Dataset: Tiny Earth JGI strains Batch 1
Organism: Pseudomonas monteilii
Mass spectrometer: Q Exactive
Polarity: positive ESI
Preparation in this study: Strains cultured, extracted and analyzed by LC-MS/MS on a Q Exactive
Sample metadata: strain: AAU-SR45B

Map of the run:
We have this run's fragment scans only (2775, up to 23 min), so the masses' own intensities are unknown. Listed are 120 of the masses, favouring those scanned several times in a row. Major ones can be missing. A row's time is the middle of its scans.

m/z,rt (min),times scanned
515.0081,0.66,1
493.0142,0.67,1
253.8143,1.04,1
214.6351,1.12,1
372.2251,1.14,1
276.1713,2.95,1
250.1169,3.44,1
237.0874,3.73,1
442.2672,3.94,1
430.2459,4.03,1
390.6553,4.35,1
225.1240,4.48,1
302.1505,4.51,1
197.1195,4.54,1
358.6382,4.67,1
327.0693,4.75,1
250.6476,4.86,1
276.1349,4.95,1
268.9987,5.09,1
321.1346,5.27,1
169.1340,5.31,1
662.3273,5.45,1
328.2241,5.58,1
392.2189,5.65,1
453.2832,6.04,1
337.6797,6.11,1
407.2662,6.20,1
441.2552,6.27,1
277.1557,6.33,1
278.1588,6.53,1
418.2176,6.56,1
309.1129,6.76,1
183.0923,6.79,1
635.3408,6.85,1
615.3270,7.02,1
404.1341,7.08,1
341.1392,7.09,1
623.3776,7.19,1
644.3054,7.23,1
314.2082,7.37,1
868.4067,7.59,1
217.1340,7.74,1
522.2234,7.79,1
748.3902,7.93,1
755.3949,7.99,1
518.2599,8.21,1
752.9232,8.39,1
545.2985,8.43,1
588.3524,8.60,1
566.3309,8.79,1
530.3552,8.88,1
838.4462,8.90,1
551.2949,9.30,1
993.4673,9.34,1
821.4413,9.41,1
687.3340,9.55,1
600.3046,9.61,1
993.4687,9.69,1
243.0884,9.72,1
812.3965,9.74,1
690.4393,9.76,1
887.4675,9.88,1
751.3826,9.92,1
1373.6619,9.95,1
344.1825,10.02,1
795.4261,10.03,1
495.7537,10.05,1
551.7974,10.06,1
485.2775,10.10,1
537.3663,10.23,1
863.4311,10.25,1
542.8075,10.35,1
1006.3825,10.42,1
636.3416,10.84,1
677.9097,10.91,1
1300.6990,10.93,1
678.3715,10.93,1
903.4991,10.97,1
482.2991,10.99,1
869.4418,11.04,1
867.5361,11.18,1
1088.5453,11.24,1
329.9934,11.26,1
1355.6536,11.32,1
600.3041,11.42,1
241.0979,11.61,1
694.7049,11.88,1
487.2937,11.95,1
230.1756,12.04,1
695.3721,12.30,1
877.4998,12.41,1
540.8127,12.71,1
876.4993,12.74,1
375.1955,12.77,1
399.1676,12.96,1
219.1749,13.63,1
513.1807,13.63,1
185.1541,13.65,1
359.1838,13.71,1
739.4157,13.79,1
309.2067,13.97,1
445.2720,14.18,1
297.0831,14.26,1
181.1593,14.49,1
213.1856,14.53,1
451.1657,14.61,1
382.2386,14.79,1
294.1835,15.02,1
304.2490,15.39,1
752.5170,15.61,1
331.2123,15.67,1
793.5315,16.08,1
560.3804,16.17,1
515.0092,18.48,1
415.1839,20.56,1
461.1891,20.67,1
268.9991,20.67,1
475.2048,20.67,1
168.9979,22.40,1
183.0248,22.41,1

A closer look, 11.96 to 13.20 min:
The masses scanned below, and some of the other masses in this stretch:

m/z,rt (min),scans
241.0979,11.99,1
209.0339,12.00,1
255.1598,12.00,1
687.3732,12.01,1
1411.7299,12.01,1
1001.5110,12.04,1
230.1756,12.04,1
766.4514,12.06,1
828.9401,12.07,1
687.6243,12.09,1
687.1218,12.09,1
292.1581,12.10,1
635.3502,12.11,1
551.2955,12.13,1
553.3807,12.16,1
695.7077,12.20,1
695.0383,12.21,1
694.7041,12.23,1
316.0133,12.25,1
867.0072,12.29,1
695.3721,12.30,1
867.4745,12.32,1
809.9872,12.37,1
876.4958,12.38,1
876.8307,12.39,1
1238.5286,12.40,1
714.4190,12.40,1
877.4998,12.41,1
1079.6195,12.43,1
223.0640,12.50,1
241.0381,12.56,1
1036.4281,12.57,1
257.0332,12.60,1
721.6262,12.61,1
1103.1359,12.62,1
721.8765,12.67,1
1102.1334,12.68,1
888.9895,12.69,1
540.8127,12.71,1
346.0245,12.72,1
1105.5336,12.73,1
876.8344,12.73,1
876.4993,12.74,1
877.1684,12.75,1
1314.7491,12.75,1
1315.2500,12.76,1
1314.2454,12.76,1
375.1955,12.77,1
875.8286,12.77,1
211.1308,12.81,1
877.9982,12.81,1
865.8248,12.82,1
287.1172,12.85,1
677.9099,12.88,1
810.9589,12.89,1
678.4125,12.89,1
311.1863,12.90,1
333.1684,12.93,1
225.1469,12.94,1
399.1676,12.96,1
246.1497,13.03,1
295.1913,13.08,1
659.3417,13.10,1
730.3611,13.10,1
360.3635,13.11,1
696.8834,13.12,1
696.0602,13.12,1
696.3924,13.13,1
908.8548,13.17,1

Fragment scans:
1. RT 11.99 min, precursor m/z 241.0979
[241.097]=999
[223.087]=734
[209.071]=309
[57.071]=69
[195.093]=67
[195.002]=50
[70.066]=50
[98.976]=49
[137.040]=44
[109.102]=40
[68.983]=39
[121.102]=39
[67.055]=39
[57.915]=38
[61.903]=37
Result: Likely formula C14H12N2O2 ([M+H]+, ion C14H13N2O2+). Estimated probability 0.96.
Peak assignments:
67.055 C5H7+
70.066 C4H8N+
195.093 C13H11N2+
209.071 C13H9N2O+
223.087 C14H11N2O+
241.097 C14H13N2O2+ precursor
Ranked candidates for C14H12N2O2 [M+H]+:
O=C(O)CCc1nccc2c1[nH]c1ccccc12 (0.38)
[9-(hydroxymethyl)-1,10-phenanthrolin-2-yl]methanol, OCc1ccc2ccc3ccc(CO)nc3c2n1 (0.04)
none of these (0.58)

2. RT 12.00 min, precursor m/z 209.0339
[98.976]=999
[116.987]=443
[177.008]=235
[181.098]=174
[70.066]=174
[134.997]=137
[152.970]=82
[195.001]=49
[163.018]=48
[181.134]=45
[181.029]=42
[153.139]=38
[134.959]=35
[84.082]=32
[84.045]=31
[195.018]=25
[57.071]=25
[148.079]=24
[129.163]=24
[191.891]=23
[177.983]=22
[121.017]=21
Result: Reads as calcium adduct ion (CaC5H13O6+). Estimated probability 0.86.

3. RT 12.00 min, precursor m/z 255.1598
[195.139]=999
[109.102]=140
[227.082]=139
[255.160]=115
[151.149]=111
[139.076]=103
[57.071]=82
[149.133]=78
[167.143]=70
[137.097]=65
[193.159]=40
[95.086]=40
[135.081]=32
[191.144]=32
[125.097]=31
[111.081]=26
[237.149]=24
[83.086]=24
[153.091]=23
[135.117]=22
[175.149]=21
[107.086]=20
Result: Composition C14H23O4+; not identified further. Estimated probability 0.99.
Peak assignments:
57.071 C4H9+
109.102 C8H13+
137.097 C9H13O+
139.076 C8H11O2+
149.133 C11H17+
151.149 C11H19+
167.143 C11H19O+
193.159 C13H21O+
195.139 C12H19O2+
255.160 C14H23O4+ precursor

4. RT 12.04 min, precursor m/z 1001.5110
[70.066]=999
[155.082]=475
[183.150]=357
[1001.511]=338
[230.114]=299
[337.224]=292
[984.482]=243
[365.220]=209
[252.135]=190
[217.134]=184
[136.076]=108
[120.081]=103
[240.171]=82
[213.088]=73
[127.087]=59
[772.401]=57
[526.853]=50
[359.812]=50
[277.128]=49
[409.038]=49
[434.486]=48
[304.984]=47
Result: [M+H]+ of C50H68N10O12; a weak lead is CCC(C)C(NC(=O)C1CCCN1C(=O)CNC(=O)C1CCCN1C(=O)C(Cc1ccccc1)NC(=O)C1CCCN1C(=O)C(N)Cc1ccc(O)cc1)C(=O)N1CCCC1C(=O)NC(CC(N)=O)C(=O)O or something close to it. Estimated probability 0.51.
Peak assignments:
70.066 C4H8N+
120.081 C8H10N+
127.087 C6H11N2O+
136.076 C8H10NO+
155.082 C7H11N2O2+
183.150 C10H19N2O+
213.088 C9H13N2O4+
217.134 C13H17N2O+
230.114 C9H16N3O4+
240.171 C12H22N3O2+
252.135 C12H18N3O3+
365.220 C18H29N4O4+
772.401 C36H54N9O10+
1001.511 C50H69N10O12+ precursor
Ranked candidates for C50H68N10O12 [M+H]+:
CCC(C)C(NC(=O)C1CCCN1C(=O)CNC(=O)C1CCCN1C(=O)C(Cc1ccccc1)NC(=O)C1CCCN1C(=O)C(N)Cc1ccc(O)cc1)C(=O)N1CCCC1C(=O)NC(CC(N)=O)C(=O)O (0.41)
none of these (0.59)

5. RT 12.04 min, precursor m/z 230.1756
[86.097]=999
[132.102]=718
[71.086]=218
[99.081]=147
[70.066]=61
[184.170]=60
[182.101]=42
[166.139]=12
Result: Likely formula C12H23NO3 ([M+H]+, ion C12H24NO3+). Estimated probability 0.98.
Peak assignments:
70.066 C4H8N+
71.086 C5H11+
86.097 C5H12N+
99.081 C6H11O+
132.102 C6H14NO2+
184.170 C11H22NO+

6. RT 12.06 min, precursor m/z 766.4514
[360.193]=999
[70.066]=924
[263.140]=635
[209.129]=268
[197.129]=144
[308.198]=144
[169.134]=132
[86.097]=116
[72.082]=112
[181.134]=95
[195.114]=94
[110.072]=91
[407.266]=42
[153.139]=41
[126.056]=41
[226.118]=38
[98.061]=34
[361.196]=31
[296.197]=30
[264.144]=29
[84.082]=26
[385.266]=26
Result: Likely formula C40H59N7O8 ([M+H]+, ion C40H60N7O8+). Estimated probability 0.95.
Peak assignments:
70.066 C4H8N+
72.082 C4H10N+
86.097 C5H12N+
110.072 C5H8N3+
126.056 C6H8NO2+
153.139 C9H17N2+
169.134 C9H17N2O+
181.134 C10H17N2O+
195.114 C10H15N2O2+
197.129 C10H17N2O2+
209.129 C11H17N2O2+
263.140 C14H19N2O3+
308.198 C16H26N3O3+
360.193 C19H26N3O4+

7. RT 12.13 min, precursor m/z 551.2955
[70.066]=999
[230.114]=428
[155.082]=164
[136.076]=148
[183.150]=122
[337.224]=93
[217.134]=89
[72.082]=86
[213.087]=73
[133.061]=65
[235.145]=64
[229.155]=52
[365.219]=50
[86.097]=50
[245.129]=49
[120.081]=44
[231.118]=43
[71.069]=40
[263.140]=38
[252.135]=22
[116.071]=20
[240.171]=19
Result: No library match. Formula: undetermined. Low-mass fragments fit 155.082 C7H11N2O2+, 136.076 C8H10NO+.

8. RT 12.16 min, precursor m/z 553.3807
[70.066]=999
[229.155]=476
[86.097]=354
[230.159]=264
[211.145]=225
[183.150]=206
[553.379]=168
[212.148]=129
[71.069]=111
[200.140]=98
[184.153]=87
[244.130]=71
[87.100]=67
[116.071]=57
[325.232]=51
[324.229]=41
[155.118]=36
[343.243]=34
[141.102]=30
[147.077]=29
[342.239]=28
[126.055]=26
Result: Likely formula C28H49N5O6 ([M+H]+, ion C28H50N5O6+). What was isolated is the M+1 isotope of that ion. Estimated probability 0.92.

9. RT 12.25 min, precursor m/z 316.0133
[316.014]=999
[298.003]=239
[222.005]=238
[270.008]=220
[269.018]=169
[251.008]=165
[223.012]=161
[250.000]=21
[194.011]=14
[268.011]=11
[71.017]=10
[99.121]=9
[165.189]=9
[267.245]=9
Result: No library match. Tentative formulas, best first: C11H10NO8S+, score 0.41. Neutral losses: H2O to 298.003, CH2O2 to 270.008.

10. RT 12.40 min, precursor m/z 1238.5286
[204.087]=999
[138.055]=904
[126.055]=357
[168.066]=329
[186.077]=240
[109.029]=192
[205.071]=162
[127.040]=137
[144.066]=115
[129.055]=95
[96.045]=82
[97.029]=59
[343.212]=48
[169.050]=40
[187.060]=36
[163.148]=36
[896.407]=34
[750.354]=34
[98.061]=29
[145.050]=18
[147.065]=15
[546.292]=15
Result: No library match. Formula: undetermined. Low-mass fragments fit 168.066 C8H10NO3+, 144.066 C6H10NO3+, 138.055 C7H8NO2+, 129.055 C6H9O3+, 127.040 C6H7O3+, 126.055 C6H8NO2+, 109.029 C6H5O2+, 97.029 C5H5O2+, 96.045 C5H6NO+.

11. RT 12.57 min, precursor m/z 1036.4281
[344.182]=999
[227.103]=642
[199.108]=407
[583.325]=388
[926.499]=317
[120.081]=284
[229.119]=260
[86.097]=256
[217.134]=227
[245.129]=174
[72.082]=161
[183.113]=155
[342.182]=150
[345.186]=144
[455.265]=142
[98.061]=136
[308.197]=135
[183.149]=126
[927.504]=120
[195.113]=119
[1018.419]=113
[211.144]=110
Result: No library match. Formula: undetermined. Neutral losses: H2O to 1018.419. Low-mass fragments fit 120.081 C8H10N+, 98.061 C5H8NO+, 86.097 C5H12N+. Commonly read as 120.081 (phenylalanine immonium), 86.097 (leucine or isoleucine immonium), though other structures fit.

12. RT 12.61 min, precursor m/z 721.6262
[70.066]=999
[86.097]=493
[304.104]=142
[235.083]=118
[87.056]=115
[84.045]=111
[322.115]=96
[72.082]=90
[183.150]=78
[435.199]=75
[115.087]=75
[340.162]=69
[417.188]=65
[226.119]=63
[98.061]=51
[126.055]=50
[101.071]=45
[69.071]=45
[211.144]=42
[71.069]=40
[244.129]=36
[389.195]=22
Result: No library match. Formula: undetermined. Low-mass fragments fit 126.055 C6H8NO2+, 115.087 C5H11N2O+, 98.061 C5H8NO+, 87.056 C3H7N2O+, 86.097 C5H12N+, 84.045 C4H6NO+. Commonly read as 86.097 (leucine or isoleucine immonium), though other structures fit.

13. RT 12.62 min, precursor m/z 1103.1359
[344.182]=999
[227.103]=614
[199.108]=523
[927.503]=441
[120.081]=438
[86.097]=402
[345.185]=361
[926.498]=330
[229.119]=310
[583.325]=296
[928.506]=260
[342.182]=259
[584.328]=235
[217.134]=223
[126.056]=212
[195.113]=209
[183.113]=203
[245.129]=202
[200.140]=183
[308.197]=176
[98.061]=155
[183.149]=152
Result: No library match. Formula: undetermined. Low-mass fragments fit 126.056 C6H8NO2+, 120.081 C8H10N+, 98.061 C5H8NO+, 86.097 C5H12N+. Commonly read as 120.081 (phenylalanine immonium), 86.097 (leucine or isoleucine immonium), though other structures fit.

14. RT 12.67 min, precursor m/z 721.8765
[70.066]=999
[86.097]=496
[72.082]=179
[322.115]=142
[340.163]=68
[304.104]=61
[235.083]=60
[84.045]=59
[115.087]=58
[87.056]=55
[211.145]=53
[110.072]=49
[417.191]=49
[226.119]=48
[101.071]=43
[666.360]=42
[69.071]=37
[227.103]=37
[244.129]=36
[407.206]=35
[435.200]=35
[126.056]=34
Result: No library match. Formula: undetermined. Low-mass fragments fit 115.087 C5H11N2O+, 86.097 C5H12N+. Commonly read as 86.097 (leucine or isoleucine immonium), though other structures fit.

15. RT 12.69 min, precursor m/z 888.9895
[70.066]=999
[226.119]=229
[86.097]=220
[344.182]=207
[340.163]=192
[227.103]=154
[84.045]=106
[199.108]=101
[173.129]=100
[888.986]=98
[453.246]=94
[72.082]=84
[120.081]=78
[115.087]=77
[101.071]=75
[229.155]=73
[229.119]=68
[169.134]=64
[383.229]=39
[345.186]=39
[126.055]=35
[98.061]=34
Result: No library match. Formula: undetermined. Low-mass fragments fit 173.129 C8H17N2O2+, 169.134 C9H17N2O+, 120.081 C8H10N+, 115.087 C5H11N2O+, 101.071 C4H9N2O+, 86.097 C5H12N+, 84.045 C4H6NO+. Commonly read as 86.097 (leucine or isoleucine immonium), though other structures fit.

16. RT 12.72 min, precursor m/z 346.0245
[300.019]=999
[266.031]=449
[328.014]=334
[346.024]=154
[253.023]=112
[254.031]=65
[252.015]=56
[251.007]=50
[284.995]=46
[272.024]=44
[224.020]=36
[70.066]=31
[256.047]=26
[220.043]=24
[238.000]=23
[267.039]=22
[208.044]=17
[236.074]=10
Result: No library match. Tentative formulas, best first: C7H17NNaO9S2+, score 0.19. Neutral losses: H2O to 328.014, CH2O2 to 300.019.

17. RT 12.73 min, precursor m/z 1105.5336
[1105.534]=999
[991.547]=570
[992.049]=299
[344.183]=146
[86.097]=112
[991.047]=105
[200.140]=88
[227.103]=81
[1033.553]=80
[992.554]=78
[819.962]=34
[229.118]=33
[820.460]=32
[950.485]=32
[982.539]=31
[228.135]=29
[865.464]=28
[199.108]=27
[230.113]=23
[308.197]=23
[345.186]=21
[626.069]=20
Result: Composition C55H74N10NaO13+; not identified further. This ion alone may not settle the call.

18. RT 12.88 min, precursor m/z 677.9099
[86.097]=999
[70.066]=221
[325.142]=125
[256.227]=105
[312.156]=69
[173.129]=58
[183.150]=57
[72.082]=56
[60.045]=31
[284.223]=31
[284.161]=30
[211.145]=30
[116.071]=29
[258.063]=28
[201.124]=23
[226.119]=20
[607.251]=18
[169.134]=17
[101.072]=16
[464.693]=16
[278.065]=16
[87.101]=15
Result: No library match. Formula: undetermined. Low-mass fragments fit 173.129 C8H17N2O2+, 86.097 C5H12N+. Commonly read as 86.097 (leucine or isoleucine immonium), though other structures fit.

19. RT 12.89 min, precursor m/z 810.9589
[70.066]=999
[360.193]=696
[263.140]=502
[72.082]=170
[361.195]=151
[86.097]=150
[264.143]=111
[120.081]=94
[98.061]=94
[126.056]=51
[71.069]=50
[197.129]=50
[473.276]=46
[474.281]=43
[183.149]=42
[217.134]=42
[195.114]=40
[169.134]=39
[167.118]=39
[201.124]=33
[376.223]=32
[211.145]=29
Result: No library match. Formula: undetermined. Low-mass fragments fit 126.056 C6H8NO2+, 120.081 C8H10N+, 98.061 C5H8NO+, 86.097 C5H12N+. Commonly read as 86.097 (leucine or isoleucine immonium), though other structures fit.

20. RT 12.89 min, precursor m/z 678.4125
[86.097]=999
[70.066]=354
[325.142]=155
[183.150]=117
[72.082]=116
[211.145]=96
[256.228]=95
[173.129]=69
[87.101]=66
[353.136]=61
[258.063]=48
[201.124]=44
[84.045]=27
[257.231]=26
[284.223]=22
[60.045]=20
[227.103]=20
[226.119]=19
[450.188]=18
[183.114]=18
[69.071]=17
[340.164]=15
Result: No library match. Formula: undetermined. Low-mass fragments fit 173.129 C8H17N2O2+, 86.097 C5H12N+. Commonly read as 86.097 (leucine or isoleucine immonium), though other structures fit.

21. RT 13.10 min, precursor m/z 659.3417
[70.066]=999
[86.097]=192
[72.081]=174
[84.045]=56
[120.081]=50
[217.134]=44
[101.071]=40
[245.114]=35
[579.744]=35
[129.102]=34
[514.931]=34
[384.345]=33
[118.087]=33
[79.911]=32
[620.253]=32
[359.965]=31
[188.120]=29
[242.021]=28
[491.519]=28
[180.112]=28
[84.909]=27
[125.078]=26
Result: Best ion formula, uncertain: C32H47N6O9+. Estimated probability 0.58.
Peak assignments:
70.066 C4H8N+
72.081 C4H10N+
84.045 C4H6NO+
86.097 C5H12N+
120.081 C8H10N+
217.134 C13H17N2O+
Ranked candidates for C32H46N6O9 [M+H]+:
CC(NC(=O)C(N)C(C)C)C(=O)N1CCCC1C(=O)NC(Cc1ccccc1)C(=O)N1CCCC1C(=O)NC(CCC(=O)O)C(=O)O (0.15)
none of these (0.85)

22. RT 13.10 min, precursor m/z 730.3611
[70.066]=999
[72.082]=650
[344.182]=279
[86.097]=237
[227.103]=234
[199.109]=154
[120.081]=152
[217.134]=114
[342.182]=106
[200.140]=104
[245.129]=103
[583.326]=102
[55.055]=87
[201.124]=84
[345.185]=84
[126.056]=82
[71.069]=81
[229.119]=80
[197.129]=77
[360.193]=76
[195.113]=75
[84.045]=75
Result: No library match. Formula: undetermined. Low-mass fragments fit 126.056 C6H8NO2+, 120.081 C8H10N+, 86.097 C5H12N+, 84.045 C4H6NO+. Commonly read as 120.081 (phenylalanine immonium), 86.097 (leucine or isoleucine immonium), though other structures fit.

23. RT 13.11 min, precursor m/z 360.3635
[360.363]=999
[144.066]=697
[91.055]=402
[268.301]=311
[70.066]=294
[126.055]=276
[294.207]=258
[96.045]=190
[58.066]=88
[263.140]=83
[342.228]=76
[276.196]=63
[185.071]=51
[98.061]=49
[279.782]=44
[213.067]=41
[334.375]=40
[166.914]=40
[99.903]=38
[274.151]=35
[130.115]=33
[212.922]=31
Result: Composition C25H46N+; not identified further.

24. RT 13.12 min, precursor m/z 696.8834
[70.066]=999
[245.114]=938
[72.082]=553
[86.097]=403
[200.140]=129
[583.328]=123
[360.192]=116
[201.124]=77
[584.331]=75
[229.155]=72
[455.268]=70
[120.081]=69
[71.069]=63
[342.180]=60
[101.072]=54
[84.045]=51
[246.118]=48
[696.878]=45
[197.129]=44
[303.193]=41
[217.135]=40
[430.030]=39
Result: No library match. Formula: undetermined. Low-mass fragments fit 120.081 C8H10N+, 101.072 C4H9N2O+, 86.097 C5H12N+, 84.045 C4H6NO+. Commonly read as 86.097 (leucine or isoleucine immonium), though other structures fit.

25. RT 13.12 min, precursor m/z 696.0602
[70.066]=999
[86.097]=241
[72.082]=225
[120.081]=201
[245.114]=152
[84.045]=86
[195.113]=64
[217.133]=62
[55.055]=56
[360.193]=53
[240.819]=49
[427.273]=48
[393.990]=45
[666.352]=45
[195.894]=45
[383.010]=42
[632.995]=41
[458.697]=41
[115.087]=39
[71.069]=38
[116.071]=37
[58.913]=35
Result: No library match. Formula: undetermined. Low-mass fragments fit 120.081 C8H10N+, 86.097 C5H12N+, 84.045 C4H6NO+. Commonly read as 120.081 (phenylalanine immonium), 86.097 (leucine or isoleucine immonium), though other structures fit.

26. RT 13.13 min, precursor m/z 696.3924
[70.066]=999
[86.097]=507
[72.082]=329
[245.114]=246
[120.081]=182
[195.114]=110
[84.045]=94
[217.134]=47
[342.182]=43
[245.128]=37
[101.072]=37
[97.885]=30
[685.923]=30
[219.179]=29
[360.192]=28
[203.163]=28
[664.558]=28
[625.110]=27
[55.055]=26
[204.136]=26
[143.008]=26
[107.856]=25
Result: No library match. Formula: undetermined. Low-mass fragments fit 120.081 C8H10N+, 86.097 C5H12N+. Commonly read as 120.081 (phenylalanine immonium), 86.097 (leucine or isoleucine immonium), though other structures fit.

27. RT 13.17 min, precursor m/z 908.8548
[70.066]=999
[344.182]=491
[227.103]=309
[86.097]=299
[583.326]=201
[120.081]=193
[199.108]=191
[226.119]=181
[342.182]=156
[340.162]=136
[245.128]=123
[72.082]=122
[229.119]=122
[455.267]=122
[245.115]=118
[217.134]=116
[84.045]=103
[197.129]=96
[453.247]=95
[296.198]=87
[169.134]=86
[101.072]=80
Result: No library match. Formula: undetermined. Low-mass fragments fit 169.134 C9H17N2O+, 120.081 C8H10N+, 101.072 C4H9N2O+, 86.097 C5H12N+. Commonly read as 120.081 (phenylalanine immonium), 86.097 (leucine or isoleucine immonium), though other structures fit.

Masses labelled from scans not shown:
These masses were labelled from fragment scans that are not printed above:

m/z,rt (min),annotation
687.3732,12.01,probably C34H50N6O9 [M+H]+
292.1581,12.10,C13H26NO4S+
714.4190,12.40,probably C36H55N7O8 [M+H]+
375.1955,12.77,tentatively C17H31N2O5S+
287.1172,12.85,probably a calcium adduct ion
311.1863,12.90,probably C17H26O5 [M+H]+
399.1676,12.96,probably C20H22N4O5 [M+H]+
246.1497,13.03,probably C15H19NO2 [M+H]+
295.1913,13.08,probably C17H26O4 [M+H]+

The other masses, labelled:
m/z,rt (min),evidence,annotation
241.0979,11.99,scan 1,probably C14H12N2O2 [M+H]+
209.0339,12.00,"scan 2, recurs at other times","probably a calcium adduct ion (perhaps background, or a peak's tail)"
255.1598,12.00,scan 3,C14H23O4+
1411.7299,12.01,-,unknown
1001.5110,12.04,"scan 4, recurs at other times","tentatively CCC(C)C(NC(=O)C1CCCN1C(=O)CNC(=O)C1CCCN1C(=O)C(Cc1ccccc1)NC(=O)C1CCCN1C(=O)C(N)Cc1ccc(O)cc1)C(=O)N1CCCC1C(=O)NC(CC(N)=O)C(=O)O or an isomer, C50H68N10O12 [M+H]+ (perhaps background, or a peak's tail)"
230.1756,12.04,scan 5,probably C12H23NO3 [M+H]+
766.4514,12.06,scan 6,probably C40H59N7O8 [M+H]+
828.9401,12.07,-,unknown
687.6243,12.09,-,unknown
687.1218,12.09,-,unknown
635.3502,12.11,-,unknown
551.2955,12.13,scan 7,unknown
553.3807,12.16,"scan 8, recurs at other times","perhaps an isotope peak of C28H50N5O6+ (perhaps background, or a peak's tail)"
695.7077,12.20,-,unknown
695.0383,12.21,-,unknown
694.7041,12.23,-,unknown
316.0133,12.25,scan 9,unknown
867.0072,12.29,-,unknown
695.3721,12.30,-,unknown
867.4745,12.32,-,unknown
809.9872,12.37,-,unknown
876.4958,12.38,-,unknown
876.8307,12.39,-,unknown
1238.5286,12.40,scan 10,unknown
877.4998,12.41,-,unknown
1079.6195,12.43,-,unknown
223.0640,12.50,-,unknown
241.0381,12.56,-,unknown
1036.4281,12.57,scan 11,unknown
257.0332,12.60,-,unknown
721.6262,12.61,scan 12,unknown
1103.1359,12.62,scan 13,unknown
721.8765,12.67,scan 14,unknown
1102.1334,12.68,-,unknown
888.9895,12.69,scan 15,unknown
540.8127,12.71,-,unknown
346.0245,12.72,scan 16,unknown
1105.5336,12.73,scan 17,probably C55H74N10NaO13+
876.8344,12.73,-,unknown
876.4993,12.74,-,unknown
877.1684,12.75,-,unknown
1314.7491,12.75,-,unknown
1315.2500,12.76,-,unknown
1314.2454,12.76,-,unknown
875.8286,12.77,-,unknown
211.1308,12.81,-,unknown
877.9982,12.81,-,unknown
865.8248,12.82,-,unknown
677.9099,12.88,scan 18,unknown
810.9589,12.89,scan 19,unknown
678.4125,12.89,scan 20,unknown
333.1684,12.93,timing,probably [M+Na]+ of the molecule that gives 311.1863 (C17H26O5)
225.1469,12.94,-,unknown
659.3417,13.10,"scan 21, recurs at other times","tentatively C32H47N6O9+ (perhaps background, or a peak's tail)"
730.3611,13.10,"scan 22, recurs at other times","unknown (perhaps background, or a peak's tail)"
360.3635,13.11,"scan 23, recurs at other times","probably C25H46N+ (perhaps background, or a peak's tail)"
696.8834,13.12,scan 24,unknown
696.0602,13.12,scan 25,unknown
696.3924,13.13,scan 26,unknown
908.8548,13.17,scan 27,unknown

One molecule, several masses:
- At 12.90 min, 2 masses probably come from one molecule, C17H26O5: 311.1863 [M+H]+ and 333.1684 [M+Na]+.